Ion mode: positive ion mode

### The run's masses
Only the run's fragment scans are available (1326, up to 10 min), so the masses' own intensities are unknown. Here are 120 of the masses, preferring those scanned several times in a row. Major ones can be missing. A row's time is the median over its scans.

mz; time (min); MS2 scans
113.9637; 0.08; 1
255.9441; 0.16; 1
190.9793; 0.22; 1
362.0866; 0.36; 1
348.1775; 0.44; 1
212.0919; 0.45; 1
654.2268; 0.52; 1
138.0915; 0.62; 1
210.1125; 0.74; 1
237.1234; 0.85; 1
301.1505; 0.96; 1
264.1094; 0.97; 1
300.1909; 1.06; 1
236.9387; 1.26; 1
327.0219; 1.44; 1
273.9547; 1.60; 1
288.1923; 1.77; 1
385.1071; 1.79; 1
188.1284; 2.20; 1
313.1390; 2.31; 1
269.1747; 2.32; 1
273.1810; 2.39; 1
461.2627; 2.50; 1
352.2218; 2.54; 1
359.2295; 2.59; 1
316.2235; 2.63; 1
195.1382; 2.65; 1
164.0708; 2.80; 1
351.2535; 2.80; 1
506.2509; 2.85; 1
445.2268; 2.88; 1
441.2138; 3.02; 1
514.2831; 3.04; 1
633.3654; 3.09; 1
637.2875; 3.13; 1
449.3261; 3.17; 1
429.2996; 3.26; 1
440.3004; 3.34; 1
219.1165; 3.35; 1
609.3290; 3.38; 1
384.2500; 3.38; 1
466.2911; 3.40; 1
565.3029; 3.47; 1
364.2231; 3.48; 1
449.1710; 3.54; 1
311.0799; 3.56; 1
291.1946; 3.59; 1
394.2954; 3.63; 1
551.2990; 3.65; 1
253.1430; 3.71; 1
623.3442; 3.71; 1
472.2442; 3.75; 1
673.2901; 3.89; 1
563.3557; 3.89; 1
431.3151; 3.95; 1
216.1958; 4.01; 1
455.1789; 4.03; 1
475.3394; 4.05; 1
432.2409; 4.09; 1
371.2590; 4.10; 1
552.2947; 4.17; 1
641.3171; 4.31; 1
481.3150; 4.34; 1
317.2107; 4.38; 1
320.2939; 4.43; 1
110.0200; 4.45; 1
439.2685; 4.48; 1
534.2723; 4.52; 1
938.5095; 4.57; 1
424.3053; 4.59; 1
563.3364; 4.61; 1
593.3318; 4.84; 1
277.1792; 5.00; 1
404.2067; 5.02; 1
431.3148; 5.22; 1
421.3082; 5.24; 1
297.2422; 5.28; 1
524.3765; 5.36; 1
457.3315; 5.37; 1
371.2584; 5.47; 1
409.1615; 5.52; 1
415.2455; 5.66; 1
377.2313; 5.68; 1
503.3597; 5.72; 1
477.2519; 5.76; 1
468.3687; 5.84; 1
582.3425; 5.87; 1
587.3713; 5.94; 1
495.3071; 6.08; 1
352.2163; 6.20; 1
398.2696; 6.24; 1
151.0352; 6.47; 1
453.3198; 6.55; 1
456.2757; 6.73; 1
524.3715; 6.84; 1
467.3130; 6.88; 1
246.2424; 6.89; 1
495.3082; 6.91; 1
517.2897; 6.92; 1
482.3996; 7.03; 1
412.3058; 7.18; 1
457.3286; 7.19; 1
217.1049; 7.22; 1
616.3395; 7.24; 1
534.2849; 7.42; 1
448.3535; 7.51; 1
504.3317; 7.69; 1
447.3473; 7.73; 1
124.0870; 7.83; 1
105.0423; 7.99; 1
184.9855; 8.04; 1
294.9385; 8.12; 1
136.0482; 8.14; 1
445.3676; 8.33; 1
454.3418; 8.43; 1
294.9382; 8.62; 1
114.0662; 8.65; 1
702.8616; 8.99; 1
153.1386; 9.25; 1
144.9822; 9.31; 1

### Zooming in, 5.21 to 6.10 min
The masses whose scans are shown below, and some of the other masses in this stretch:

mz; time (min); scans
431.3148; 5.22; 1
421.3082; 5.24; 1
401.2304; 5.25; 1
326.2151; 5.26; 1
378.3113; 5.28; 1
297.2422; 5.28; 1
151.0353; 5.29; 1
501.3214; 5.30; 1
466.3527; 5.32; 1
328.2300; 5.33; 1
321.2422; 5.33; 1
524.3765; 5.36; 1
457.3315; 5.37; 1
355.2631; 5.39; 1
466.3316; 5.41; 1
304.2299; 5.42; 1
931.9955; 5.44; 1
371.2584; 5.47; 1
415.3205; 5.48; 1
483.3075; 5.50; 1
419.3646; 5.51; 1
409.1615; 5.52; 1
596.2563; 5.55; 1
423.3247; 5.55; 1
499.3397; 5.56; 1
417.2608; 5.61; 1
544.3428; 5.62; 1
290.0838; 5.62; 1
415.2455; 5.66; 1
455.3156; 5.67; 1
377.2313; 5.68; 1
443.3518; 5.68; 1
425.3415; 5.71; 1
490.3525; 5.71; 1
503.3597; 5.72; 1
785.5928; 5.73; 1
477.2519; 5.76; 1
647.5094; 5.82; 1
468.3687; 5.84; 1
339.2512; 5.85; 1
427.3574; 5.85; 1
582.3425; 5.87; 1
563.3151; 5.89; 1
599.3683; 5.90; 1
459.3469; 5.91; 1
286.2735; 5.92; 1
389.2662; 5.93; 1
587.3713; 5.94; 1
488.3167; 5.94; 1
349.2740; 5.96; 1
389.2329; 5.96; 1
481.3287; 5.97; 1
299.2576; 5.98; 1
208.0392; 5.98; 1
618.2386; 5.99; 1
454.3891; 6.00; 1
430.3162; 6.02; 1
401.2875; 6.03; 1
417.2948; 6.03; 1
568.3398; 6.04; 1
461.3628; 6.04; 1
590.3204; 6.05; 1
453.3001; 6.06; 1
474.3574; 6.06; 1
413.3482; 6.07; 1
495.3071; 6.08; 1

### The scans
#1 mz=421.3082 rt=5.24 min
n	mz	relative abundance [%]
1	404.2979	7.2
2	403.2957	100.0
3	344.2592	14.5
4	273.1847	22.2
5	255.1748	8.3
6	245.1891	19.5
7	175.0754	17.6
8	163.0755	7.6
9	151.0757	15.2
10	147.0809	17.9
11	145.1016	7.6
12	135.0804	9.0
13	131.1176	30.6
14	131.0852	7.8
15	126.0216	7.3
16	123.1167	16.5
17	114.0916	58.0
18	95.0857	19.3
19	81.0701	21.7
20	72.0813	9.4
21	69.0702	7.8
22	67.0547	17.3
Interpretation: Ion C24H41N2O4+, likely [M+H]+ of C24H40N2O4; structure open.
Peak formulas, by exact mass: 403.2957: C24H39N2O3+ (H2O lost); 344.2592: C22H34NO2+ (C2H7NO2 lost); 273.1847: C18H25O2+; 245.1891: C17H25O+; 175.0754: C11H11O2+; 163.0755: C10H11O2+; 151.0757: C9H11O2+; 147.0809: C10H11O+; 145.1016: C11H13+; 135.0804: C9H11O+; 131.1176: C6H15N2O+; 131.0852: C10H11+; 123.1167: C9H15+; 114.0916: C6H12NO+; 95.0857: C7H11+; 81.0701: C6H9+; 72.0813: C4H10N+; 69.0702: C5H9+; 67.0547: C5H7+

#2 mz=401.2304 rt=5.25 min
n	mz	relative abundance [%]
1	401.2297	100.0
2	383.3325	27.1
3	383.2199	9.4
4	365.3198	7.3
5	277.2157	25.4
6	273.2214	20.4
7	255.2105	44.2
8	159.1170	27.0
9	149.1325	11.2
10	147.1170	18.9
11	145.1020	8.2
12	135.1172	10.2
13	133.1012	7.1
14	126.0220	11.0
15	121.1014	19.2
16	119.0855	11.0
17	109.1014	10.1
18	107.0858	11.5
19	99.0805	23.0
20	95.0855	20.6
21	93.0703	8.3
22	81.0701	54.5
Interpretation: Ion formula probably C22H34NaO5+. Another ion of the same compound would help confirm this.
Peak formulas, by exact mass: 401.2297: precursor; 383.2199: C22H32NaO4+ (H2O lost); 277.2157: C18H29O2+; 273.2214: C19H29O+; 255.2105: C19H27+; 159.1170: C12H15+; 149.1325: C11H17+; 147.1170: C11H15+; 145.1020: C11H13+; 135.1172: C10H15+; 133.1012: C10H13+; 121.1014: C9H13+; 119.0855: C9H11+; 109.1014: C8H13+; 107.0858: C8H11+; 99.0805: C6H11O+; 95.0855: C7H11+; 93.0703: C7H9+; 81.0701: C6H9+

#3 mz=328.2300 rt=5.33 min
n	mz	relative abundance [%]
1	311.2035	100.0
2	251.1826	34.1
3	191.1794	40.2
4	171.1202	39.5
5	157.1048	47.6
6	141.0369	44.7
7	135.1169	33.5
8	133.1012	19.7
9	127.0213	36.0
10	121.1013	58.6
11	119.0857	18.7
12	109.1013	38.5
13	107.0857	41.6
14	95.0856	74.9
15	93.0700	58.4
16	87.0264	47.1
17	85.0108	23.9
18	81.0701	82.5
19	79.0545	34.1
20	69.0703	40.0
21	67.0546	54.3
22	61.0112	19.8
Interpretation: The ion is C18H34NO2S+. This scan alone may not settle the call.
Peak formulas, by exact mass: 311.2035: C18H31O2S+ (NH3 lost); 251.1826: C16H27S+ (C2H7NO2 lost); 191.1794: C14H23+; 171.1202: C10H19S+; 157.1048: C9H17S+; 141.0369: C7H9OS+; 135.1169: C10H15+; 133.1012: C10H13+; 127.0213: C6H7OS+; 121.1013: C9H13+; 119.0857: C9H11+; 109.1013: C8H13+; 107.0857: C8H11+; 95.0856: C7H11+; 93.0700: C7H9+; 87.0264: C4H7S+; 85.0108: C4H5S+; 81.0701: C6H9+; 79.0545: C6H7+; 69.0703: C5H9+; 67.0546: C5H7+; 61.0112: C2H5S+

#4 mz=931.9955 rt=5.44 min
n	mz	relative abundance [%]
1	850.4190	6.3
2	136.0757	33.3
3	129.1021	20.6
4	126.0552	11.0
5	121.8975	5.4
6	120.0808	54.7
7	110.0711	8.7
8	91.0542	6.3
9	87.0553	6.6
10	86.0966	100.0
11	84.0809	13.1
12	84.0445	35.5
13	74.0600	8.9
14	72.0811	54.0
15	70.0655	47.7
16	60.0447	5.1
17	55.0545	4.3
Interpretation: Small ions: 126.0552 C6H8NO2+, 120.0808 C8H10N+, 110.0711 C5H8N3+, 91.0542 C7H7+, 87.0553 C3H7N2O+, 86.0966 C5H12N+, 84.0809 C5H10N+, 84.0445 C4H6NO+, 74.0600 C3H8NO+, 72.0811 C4H10N+, 70.0655 C4H8N+, 60.0447 C2H6NO+. Commonly read as 120.0808 (phenylalanine immonium), 86.0966 (leucine or isoleucine immonium), 84.0445 (glutamate or glutamine fragment), though other structures fit.

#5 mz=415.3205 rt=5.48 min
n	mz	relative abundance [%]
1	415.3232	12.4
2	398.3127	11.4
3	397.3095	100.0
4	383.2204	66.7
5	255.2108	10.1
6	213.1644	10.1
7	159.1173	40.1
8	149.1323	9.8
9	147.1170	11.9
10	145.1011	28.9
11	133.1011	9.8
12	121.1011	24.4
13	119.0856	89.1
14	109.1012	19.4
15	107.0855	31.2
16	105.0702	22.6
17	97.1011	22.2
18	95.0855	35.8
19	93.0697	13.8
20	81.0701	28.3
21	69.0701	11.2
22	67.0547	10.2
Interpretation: [M+H-2H2O]+ of C27H46O5; a weak lead is trihydroxycholestanoic acid, CC(CCCC(C)C1CCC2C3C(O)CC4CC(O)CCC4(C)C3CC(O)C12C)C(=O)O or something close to it. Likely class: Steroids and steroid derivatives.
Possible structures for C27H46O5 [M+H-2H2O]+ (probability): trihydroxycholestanoic acid, CC(CCCC(C)C1CCC2C3C(O)CC4CC(O)CCC4(C)C3CC(O)C12C)C(=O)O, p=16%; CCC1C(O)C2C(CC(O)C3(C)C(C(C)CC(C)C(=O)O)CCC23)C2(C)CCC(O)CC12, p=3%; not listed, p=81%
Peak formulas, by exact mass: 415.3232: precursor; 397.3095: C27H41O2+ (H2O lost); 255.2108: C19H27+; 213.1644: C16H21+; 159.1173: C12H15+; 149.1323: C11H17+; 147.1170: C11H15+; 145.1011: C11H13+; 133.1011: C10H13+; 121.1011: C9H13+; 119.0856: C9H11+; 109.1012: C8H13+; 107.0855: C8H11+; 105.0702: C8H9+; 97.1011: C7H13+; 95.0855: C7H11+; 93.0697: C7H9+; 81.0701: C6H9+; 69.0701: C5H9+; 67.0547: C5H7+

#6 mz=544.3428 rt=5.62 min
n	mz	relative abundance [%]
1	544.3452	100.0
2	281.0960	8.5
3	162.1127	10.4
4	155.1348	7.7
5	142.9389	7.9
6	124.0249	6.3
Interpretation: Ion formula probably C35H46NO4+. This scan alone may not settle the call.

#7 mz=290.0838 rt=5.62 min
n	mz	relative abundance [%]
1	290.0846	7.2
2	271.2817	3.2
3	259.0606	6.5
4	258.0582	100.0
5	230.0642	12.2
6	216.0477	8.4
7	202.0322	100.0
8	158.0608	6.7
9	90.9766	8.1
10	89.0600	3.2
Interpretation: Ion C15H16NO3S+, likely [M+H]+ of C15H15NO3S; structure open.
Peak formulas, by exact mass: 290.0846: precursor; 258.0582: C14H12NO2S+ (CH4O lost); 230.0642: C13H12NOS+ (C2H4O2 lost); 216.0477: C12H10NOS+ (C3H6O2 lost); 202.0322: C11H8NOS+ (C4H8O2 lost); 158.0608: C10H8NO+

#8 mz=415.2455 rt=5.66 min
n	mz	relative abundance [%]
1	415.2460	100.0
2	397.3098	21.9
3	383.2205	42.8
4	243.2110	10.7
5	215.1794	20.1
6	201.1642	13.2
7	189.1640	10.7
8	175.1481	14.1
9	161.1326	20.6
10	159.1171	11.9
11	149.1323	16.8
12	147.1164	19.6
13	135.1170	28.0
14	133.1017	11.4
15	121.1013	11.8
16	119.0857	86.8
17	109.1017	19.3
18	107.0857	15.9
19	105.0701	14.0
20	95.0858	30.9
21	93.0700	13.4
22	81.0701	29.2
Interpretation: Tentative formulas, best first: C23H34F3O3+, score 0.20; C23H36NaO5+, score 0.11. Neutral losses: CH4O to 383.2205. Small ions: 161.1326 C12H17+, 159.1171 C12H15+, 149.1323 C11H17+, 147.1164 C11H15+, 135.1170 C10H15+, 133.1017 C10H13+, 121.1013 C9H13+, 119.0857 C9H11+, 109.1017 C8H13+, 107.0857 C8H11+, 105.0701 C8H9+, 95.0858 C7H11+, 93.0700 C7H9+, 81.0701 C6H9+.

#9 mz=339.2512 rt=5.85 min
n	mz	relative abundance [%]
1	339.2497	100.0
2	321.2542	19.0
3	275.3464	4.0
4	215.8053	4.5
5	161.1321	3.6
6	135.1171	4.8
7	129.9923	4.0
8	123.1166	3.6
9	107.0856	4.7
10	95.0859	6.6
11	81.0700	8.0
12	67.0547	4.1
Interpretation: Ion formula probably C18H36NaO4+. This scan alone may not settle the call.
Peak formulas, by exact mass: 339.2497: precursor; 161.1321: C12H17+; 135.1171: C10H15+; 123.1166: C9H15+; 107.0856: C8H11+; 95.0859: C7H11+; 81.0700: C6H9+; 67.0547: C5H7+

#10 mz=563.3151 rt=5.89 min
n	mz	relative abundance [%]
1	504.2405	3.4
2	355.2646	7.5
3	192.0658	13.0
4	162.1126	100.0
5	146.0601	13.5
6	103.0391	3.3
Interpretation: Tentative formulas, best first: C30H47N2O6S+, score 0.17.

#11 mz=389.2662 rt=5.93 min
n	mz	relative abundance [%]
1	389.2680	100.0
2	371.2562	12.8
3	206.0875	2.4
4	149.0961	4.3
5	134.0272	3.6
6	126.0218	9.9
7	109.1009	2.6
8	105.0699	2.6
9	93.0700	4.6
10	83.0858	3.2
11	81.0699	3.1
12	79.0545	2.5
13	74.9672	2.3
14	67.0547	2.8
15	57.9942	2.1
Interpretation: Ion formula probably C22H38NaO4+.
Peak formulas, by exact mass: 389.2680: precursor; 371.2562: C22H36NaO3+ (H2O lost); 149.0961: C10H13O+; 109.1009: C8H13+; 105.0699: C8H9+; 93.0700: C7H9+; 83.0858: C6H11+; 81.0699: C6H9+; 79.0545: C6H7+; 67.0547: C5H7+

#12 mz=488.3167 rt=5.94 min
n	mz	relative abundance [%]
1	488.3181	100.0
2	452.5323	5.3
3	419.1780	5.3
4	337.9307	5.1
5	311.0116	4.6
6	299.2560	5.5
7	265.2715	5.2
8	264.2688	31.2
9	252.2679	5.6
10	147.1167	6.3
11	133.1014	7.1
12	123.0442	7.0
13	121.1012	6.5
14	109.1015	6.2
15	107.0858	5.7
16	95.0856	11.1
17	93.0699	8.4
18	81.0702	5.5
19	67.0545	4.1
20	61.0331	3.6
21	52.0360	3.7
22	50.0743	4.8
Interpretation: [M+Na]+ of C27H47NO3S; a weak lead is CSCCNC(=O)CCC(C)C1CCC2C3CCC4CC(O)CCC4(C)C3CC(O)C12C or something close to it. Likely class: Steroids and steroid derivatives. Another ion of the same compound would help confirm this.
Peak formulas, by exact mass: 488.3181: precursor; 264.2688: C18H34N+; 252.2679: C17H34N+; 147.1167: C11H15+; 133.1014: C10H13+; 123.0442: C7H7O2+; 121.1012: C9H13+; 109.1015: C8H13+; 107.0858: C8H11+; 95.0856: C7H11+; 93.0699: C7H9+; 81.0702: C6H9+; 67.0545: C5H7+

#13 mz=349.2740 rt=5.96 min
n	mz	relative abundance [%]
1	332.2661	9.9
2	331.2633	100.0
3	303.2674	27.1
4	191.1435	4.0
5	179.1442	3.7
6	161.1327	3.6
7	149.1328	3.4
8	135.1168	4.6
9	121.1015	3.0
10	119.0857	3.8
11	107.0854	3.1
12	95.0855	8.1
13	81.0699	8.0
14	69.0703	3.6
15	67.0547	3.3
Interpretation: The ion is C22H37O3+.
Peak formulas, by exact mass: 331.2633: C22H35O2+ (H2O lost); 303.2674: C21H35O+ (CH2O2 lost); 135.1168: C10H15+; 95.0855: C7H11+; 81.0699: C6H9+

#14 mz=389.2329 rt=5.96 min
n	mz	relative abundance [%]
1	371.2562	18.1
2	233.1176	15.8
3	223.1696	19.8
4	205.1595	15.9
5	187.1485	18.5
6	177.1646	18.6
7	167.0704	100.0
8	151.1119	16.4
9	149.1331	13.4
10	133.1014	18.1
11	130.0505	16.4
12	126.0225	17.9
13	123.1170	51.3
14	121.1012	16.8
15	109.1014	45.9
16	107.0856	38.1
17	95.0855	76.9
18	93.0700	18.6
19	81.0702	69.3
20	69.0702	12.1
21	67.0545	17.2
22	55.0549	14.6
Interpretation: The ion is C23H33O5+.
Peak formulas, by exact mass: 233.1176: C14H17O3+; 223.1696: C14H23O2+; 205.1595: C14H21O+; 187.1485: C14H19+; 177.1646: C13H21+; 167.0704: C9H11O3+; 151.1119: C10H15O+; 149.1331: C11H17+; 133.1014: C10H13+; 123.1170: C9H15+; 121.1012: C9H13+; 109.1014: C8H13+; 107.0856: C8H11+; 95.0855: C7H11+; 93.0700: C7H9+; 81.0702: C6H9+; 69.0702: C5H9+; 67.0545: C5H7+; 55.0549: C4H7+

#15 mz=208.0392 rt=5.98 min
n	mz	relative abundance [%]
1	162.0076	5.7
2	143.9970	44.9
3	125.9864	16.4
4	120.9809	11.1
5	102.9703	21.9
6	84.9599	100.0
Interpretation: Probably not a sample metabolite as such: calcium adduct ion, CaC7H10N3O2+.

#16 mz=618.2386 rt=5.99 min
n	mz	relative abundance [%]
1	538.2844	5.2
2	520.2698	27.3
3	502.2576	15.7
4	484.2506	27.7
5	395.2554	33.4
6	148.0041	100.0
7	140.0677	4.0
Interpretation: [M+Na]+ of C26H45NO10S2; a weak lead is 3-Sulfocholyltaurine, CC(CCC(=O)NCCS(=O)(=O)O)C1CCC2C3C(O)CC4CC(OS(=O)(=O)O)CCC4(C)C3CC(O)C12C or something close to it. Likely class: Steroids and steroid derivatives.
Possible structures for C26H45NO10S2 [M+Na]+ (probability): 3-Sulfocholyltaurine, CC(CCC(=O)NCCS(=O)(=O)O)C1CCC2C3C(O)CC4CC(OS(=O)(=O)O)CCC4(C)C3CC(O)C12C, p=14%; CC(CCC(=O)NCCS(=O)(=O)O)C1CCC2C3C(OS(=O)(=O)O)CC4CC(O)CCC4(C)C3CC(O)C12C, p=9%; CC(CCC(=O)NCCS(=O)(=O)O)C1CCC2C3C(OS(=O)(=O)O)C(O)C4CC(O)CCC4(C)C3CCC12C, p=7%; not listed, p=70%
Peak formulas, by exact mass: 538.2844: C26H45NNaO7S+ (SO3 lost); 520.2698: C26H43NNaO6S+ (H2O4S lost); 140.0677: C5H11NNaO2+

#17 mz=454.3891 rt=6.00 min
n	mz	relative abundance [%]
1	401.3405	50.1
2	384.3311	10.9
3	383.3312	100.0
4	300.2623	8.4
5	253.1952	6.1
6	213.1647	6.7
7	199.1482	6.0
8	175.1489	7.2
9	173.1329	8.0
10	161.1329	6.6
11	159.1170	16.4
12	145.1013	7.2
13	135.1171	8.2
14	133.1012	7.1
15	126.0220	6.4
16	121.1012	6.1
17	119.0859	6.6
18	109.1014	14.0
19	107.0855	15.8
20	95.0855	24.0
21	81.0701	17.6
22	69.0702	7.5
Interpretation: 5beta-cholestane-3alpha,7alpha,12alpha,26-tetrol, CC(CO)CCCC(C)C1CCC2C3C(O)CC4CC(O)CCC4(C)C3CC(O)C12C or a close isomer (C27H48O4, [M+NH4]+). Likely class: Steroids and steroid derivatives.
Possible structures for C27H48O4 [M+NH4]+ (probability): 5beta-cholestane-3alpha,7alpha,12alpha,26-tetrol, CC(CO)CCCC(C)C1CCC2C3C(O)CC4CC(O)CCC4(C)C3CC(O)C12C, p=41%; 5beta-Cholestane-3alpha,7alpha,12alpha,23-tetrol, CC(C)CC(O)CC(C)C1CCC2C3C(O)CC4CC(O)CCC4(C)C3CC(O)C12C, p=5%; Cholestane-3,7,12,25-tetrol, CC(CCCC(C)(C)O)C1CCC2C3C(O)CC4CC(O)CCC4(C)C3CC(O)C12C, p=4%; 5alpha-Cholestane-3alpha,7alpha,16alpha,26-tetrol, CC(CO)CCCC(C)C1C(O)CC2C3C(O)CC4CC(O)CCC4(C)C3CCC21C, p=4%; 5beta-cholestane-3alpha,7alpha,12alpha,24-tetrol, CC(C)C(O)CCC(C)C1CCC2C3C(O)CC4CC(O)CCC4(C)C3CC(O)C12C, p=3%; not listed, p=43%
Peak formulas, by exact mass: 401.3405: C27H45O2+ (2 H2O + NH3 lost); 383.3312: C27H43O+; 213.1647: C16H21+; 199.1482: C15H19+; 175.1489: C13H19+; 173.1329: C13H17+; 161.1329: C12H17+; 159.1170: C12H15+; 145.1013: C11H13+; 135.1171: C10H15+; 133.1012: C10H13+; 121.1012: C9H13+; 119.0859: C9H11+; 109.1014: C8H13+; 107.0855: C8H11+; 95.0855: C7H11+; 81.0701: C6H9+; 69.0702: C5H9+

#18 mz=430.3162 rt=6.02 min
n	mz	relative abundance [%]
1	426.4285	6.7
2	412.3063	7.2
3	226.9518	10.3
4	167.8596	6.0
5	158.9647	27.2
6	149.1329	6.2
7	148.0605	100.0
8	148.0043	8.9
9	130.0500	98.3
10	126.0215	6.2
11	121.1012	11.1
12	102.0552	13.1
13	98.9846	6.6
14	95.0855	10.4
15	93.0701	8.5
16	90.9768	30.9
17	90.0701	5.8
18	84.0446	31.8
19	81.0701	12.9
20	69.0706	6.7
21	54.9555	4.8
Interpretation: [M+H]+ of C23H43NO6; a weak lead is 2-(12-hydroxyoctadecanoylamino)pentanedioic acid, CCCCCCC(O)CCCCCCCCCCC(=O)NC(CCC(=O)O)C(=O)O or something close to it.
Possible structures for C23H43NO6 [M+H]+ (probability): 2-(12-hydroxyoctadecanoylamino)pentanedioic acid, CCCCCCC(O)CCCCCCCCCCC(=O)NC(CCC(=O)O)C(=O)O, p=33%; 3-hydroxyoctadecanoyl glutamic acid, CCCCCCCCCCCCCCCC(O)CC(=O)NC(CCC(=O)O)C(=O)O (in silico), p=6%; not listed, p=61%
Peak formulas, by exact mass: 412.3063: C23H42NO5+ (H2O lost); 149.1329: C11H17+; 148.0605: C5H10NO4+; 130.0500: C5H8NO3+; 121.1012: C9H13+; 102.0552: C4H8NO2+; 95.0855: C7H11+; 93.0701: C7H9+; 84.0446: C4H6NO+; 81.0701: C6H9+; 69.0706: C5H9+

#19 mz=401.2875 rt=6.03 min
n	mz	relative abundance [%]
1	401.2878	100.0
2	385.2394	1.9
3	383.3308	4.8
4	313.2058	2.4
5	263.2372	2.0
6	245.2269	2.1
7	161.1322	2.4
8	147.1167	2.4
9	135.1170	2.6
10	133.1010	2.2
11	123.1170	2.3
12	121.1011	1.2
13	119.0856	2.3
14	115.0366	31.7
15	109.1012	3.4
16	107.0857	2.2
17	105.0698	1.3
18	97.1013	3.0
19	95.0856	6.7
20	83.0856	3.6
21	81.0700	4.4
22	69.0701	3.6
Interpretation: Ion C20H42NaO6+, likely [M+Na]+ of C20H42O6; structure open. This scan alone may not settle the call.
Peak formulas, by exact mass: 401.2878: precursor; 263.2372: C18H31O+; 245.2269: C18H29+; 161.1322: C12H17+; 147.1167: C11H15+; 135.1170: C10H15+; 133.1010: C10H13+; 123.1170: C9H15+; 119.0856: C9H11+; 115.0366: C3H8NaO3+; 109.1012: C8H13+; 107.0857: C8H11+; 97.1013: C7H13+; 95.0856: C7H11+; 83.0856: C6H11+; 81.0700: C6H9+; 69.0701: C5H9+

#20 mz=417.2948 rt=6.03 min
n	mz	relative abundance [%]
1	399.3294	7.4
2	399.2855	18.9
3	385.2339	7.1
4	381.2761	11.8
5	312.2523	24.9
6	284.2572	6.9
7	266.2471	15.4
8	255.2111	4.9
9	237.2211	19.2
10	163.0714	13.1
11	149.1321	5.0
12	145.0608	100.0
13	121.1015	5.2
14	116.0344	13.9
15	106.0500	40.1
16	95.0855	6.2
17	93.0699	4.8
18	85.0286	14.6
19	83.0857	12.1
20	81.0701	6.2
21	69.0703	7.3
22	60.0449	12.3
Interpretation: Ion C21H41N2O6+, likely [M+H]+ of C21H40N2O6; structure open. Likely class: Carboxylic acids and derivatives.
Possible structures for C21H40N2O6 [M+H]+ (probability): CCCCCCCCCCCCCC(O)CC(=O)NCC(=O)NC(CO)C(=O)O (in silico), p=15%; CC(C)CCCCCCCCCCC(O)CC(=O)NCC(=O)NC(CO)C(=O)O (in silico), p=6%; not listed, p=79%
Peak formulas, by exact mass: 399.2855: C21H39N2O5+ (H2O lost); 381.2761: C21H37N2O4+ (2 H2O lost); 312.2523: C18H34NO3+; 284.2572: C17H34NO2+; 266.2471: C17H32NO+; 255.2111: C19H27+; 237.2211: C16H29O+; 163.0714: C5H11N2O4+; 149.1321: C11H17+; 145.0608: C5H9N2O3+; 121.1015: C9H13+; 116.0344: C4H6NO3+; 106.0500: C3H8NO3+; 95.0855: C7H11+; 93.0699: C7H9+; 85.0286: C4H5O2+; 83.0857: C6H11+; 81.0701: C6H9+; 69.0703: C5H9+; 60.0449: C2H6NO+

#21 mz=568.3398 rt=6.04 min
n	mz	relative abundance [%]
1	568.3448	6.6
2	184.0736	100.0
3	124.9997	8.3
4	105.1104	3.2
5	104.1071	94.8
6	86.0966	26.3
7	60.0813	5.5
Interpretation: lysophosphatidylcholine; LPC 22:6; C30H50NO7P; [M+H]+. Double-bond position and branching are not determined.
Peak formulas, by exact mass: 568.3448: precursor; 184.0736: C5H15NO4P+; 124.9997: C2H6O4P+; 104.1071: C5H14NO+; 86.0966: C5H12N+; 60.0813: C3H10N+

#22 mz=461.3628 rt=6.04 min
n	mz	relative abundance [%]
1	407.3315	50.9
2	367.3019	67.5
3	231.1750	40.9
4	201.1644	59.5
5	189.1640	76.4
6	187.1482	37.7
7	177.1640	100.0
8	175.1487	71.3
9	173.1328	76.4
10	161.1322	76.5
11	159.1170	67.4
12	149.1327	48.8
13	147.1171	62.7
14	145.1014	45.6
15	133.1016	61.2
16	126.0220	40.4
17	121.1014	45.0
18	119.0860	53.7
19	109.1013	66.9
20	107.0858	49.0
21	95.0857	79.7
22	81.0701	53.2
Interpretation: Ion C29H49O4+, likely [M+H]+ of C29H48O4; structure open.
Peak formulas, by exact mass: 407.3315: C29H43O+ (3 H2O lost); 367.3019: C26H39O+; 231.1750: C16H23O+; 201.1644: C15H21+; 189.1640: C14H21+; 187.1482: C14H19+; 177.1640: C13H21+; 175.1487: C13H19+; 173.1328: C13H17+; 161.1322: C12H17+; 159.1170: C12H15+; 149.1327: C11H17+; 147.1171: C11H15+; 145.1014: C11H13+; 133.1016: C10H13+; 121.1014: C9H13+; 119.0860: C9H11+; 109.1013: C8H13+; 107.0858: C8H11+; 95.0857: C7H11+; 81.0701: C6H9+

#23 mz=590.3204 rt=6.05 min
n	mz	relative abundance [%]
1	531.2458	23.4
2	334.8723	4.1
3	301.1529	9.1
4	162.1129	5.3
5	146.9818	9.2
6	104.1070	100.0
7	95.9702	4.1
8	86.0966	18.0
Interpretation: Comes out with scan 21, and together they fit one molecule, C30H50NO7P, as [M+H]+ there and [M+Na]+ here. A weak lead: LPC 22:6, C30H50NO7P, [M+Na]+.
Peak formulas, by exact mass: 531.2458: C27H41NaO7P+ (C3H9N lost); 301.1529: C13H27NaO4P+; 162.1129: C7H16NO3+; 146.9818: C2H5NaO4P+; 104.1070: C5H14NO+; 86.0966: C5H12N+

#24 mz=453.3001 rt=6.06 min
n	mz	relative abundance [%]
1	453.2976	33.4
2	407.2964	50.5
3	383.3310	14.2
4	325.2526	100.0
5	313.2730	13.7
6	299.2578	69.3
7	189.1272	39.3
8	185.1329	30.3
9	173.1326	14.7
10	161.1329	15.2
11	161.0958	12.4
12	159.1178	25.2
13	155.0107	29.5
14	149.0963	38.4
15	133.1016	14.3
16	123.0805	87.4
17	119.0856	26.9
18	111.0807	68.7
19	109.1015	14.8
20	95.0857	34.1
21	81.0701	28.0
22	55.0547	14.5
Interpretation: Ion C29H41O4+, likely [M+H]+ of C29H40O4; structure open.
Peak formulas, by exact mass: 453.2976: precursor; 407.2964: C28H39O2+ (CH2O2 lost); 325.2526: C23H33O+; 299.2578: C18H35O3+; 189.1272: C13H17O+; 185.1329: C14H17+; 173.1326: C13H17+; 161.1329: C12H17+; 161.0958: C11H13O+; 159.1178: C12H15+; 149.0963: C10H13O+; 133.1016: C10H13+; 123.0805: C8H11O+; 119.0856: C9H11+; 111.0807: C7H11O+; 109.1015: C8H13+; 95.0857: C7H11+; 81.0701: C6H9+; 55.0547: C4H7+

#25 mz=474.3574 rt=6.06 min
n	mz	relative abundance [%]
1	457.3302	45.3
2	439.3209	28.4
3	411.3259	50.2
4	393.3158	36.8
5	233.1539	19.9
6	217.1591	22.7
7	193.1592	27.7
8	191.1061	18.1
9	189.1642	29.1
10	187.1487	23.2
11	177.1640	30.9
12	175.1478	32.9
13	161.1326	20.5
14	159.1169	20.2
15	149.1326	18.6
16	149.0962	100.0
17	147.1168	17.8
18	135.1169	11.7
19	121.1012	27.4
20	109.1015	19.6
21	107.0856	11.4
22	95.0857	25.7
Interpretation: The ion is C29H48NO4+.
Peak formulas, by exact mass: 457.3302: C29H45O4+ (NH3 lost); 439.3209: C29H43O3+ (H2O + NH3 lost); 411.3259: C28H43O2+ (CH5NO2 lost); 393.3158: C28H41O+; 233.1539: C15H21O2+; 217.1591: C15H21O+; 193.1592: C13H21O+; 191.1061: C12H15O2+; 189.1642: C14H21+; 187.1487: C14H19+; 177.1640: C13H21+; 175.1478: C13H19+; 161.1326: C12H17+; 159.1169: C12H15+; 149.1326: C11H17+; 149.0962: C10H13O+; 147.1168: C11H15+; 135.1169: C10H15+; 121.1012: C9H13+; 109.1015: C8H13+; 107.0856: C8H11+; 95.0857: C7H11+

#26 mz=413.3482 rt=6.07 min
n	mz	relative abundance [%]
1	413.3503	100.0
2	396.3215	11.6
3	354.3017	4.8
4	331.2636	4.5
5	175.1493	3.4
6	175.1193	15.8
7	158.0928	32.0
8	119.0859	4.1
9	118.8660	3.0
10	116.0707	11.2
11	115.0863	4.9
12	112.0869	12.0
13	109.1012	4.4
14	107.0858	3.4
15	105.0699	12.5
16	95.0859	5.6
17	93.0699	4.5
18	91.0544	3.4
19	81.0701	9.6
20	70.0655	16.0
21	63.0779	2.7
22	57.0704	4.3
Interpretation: Tentative: C16:0 N-Acyl Arginine (C22H44N4O3, [M+H]+), C(CCCCCCCCCC)CCCCC(=O)NC(CCCNC(=N)N)C(=O)O, or a close isomer. Chain, branch and double-bond positions are not determined.
Peak formulas, by exact mass: 413.3503: precursor; 396.3215: C22H42N3O3+ (NH3 lost); 354.3017: C21H40NO3+ (CH5N3 lost); 175.1193: C6H15N4O2+; 158.0928: C6H12N3O2+; 116.0707: C5H10NO2+; 115.0863: C5H11N2O+; 112.0869: C5H10N3+; 109.1012: C8H13+; 95.0859: C7H11+; 81.0701: C6H9+; 70.0655: C4H8N+; 57.0704: C4H9+

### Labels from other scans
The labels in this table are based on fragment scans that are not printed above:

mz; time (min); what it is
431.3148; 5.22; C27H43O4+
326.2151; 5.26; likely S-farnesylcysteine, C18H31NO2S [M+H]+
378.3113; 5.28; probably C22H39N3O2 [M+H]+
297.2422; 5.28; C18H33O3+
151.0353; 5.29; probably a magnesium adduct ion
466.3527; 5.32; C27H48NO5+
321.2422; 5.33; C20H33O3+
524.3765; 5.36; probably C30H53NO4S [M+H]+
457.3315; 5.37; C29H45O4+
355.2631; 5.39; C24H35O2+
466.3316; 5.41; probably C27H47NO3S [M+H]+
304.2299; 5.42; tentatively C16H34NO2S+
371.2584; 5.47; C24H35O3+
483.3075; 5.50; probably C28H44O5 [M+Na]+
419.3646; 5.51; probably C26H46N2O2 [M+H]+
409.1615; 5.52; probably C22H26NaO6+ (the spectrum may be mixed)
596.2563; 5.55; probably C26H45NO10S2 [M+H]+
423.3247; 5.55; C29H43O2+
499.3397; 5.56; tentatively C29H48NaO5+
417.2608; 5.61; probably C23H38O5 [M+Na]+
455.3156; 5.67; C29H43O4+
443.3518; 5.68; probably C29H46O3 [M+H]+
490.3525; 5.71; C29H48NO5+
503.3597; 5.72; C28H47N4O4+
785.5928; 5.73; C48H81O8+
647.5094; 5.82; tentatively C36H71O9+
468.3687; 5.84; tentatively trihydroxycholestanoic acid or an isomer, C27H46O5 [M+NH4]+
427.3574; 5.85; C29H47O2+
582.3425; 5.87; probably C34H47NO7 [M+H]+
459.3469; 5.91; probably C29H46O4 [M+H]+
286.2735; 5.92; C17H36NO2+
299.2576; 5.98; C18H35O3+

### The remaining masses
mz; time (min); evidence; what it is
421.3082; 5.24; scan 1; probably C24H40N2O4 [M+H]+
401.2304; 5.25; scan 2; tentatively C22H34NaO5+
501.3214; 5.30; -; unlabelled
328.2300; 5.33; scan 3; probably C18H34NO2S+
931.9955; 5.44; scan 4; unlabelled
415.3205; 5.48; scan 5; tentatively trihydroxycholestanoic acid or an isomer, C27H46O5 [M+H-2H2O]+
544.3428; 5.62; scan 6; tentatively C35H46NO4+
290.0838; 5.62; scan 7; probably C15H15NO3S [M+H]+
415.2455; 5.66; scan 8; unlabelled
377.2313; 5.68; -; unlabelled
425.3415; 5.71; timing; probably [M+H-H2O]+ of the molecule that gives 443.3518 (C29H46O3)
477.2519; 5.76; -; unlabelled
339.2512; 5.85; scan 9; tentatively C18H36NaO4+
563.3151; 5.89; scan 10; unlabelled
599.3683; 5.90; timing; probably [M+NH4]+ of the molecule that gives 582.3425 (C34H47NO7)
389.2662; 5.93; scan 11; tentatively C22H38NaO4+
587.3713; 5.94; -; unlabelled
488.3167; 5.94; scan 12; tentatively CSCCNC(=O)CCC(C)C1CCC2C3CCC4CC(O)CCC4(C)C3CC(O)C12C or an isomer, C27H47NO3S [M+Na]+
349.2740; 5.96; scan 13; C22H37O3+
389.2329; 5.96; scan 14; C23H33O5+
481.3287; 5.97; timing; probably [M+Na]+ of the molecule that gives 459.3469 (C29H46O4)
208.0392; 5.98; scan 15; probably a calcium adduct ion
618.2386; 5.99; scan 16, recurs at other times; tentatively 3-Sulfocholyltaurine or an isomer, C26H45NO10S2 [M+Na]+ (perhaps background, or a peak's tail)
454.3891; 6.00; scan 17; 5beta-cholestane-3alpha,7alpha,12alpha,26-tetrol or an isomer, C27H48O4 [M+NH4]+
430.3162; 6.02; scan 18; tentatively 2-(12-hydroxyoctadecanoylamino)pentanedioic acid or an isomer, C23H43NO6 [M+H]+
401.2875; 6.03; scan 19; probably C20H42O6 [M+Na]+
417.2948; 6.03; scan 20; probably C21H40N2O6 [M+H]+
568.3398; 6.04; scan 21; LPC 22:6, C30H50NO7P [M+H]+
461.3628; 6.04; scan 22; probably C29H48O4 [M+H]+
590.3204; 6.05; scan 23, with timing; probably [M+Na]+ of the molecule that gives 568.3398 (LPC 22:6)
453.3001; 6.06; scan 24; probably C29H40O4 [M+H]+
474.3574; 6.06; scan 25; C29H48NO4+
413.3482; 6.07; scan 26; tentatively C16:0 N-Acyl Arginine or an isomer, C22H44N4O3 [M+H]+
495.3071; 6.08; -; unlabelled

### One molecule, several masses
- At 5.68 min, 2 masses probably come from one molecule, C29H46O3: 443.3518 [M+H]+ and 425.3415 [M+H-H2O]+.
- At 5.87 min, 2 masses probably come from one molecule, C34H47NO7: 582.3425 [M+H]+ and 599.3683 [M+NH4]+.
- At 5.91 min, 2 masses probably come from one molecule, C29H46O4: 459.3469 [M+H]+ and 481.3287 [M+Na]+.
- At 6.04 min, 2 masses probably come from one molecule, LPC 22:6 (C30H50NO7P): 568.3398 [M+H]+ and 590.3204 [M+Na]+.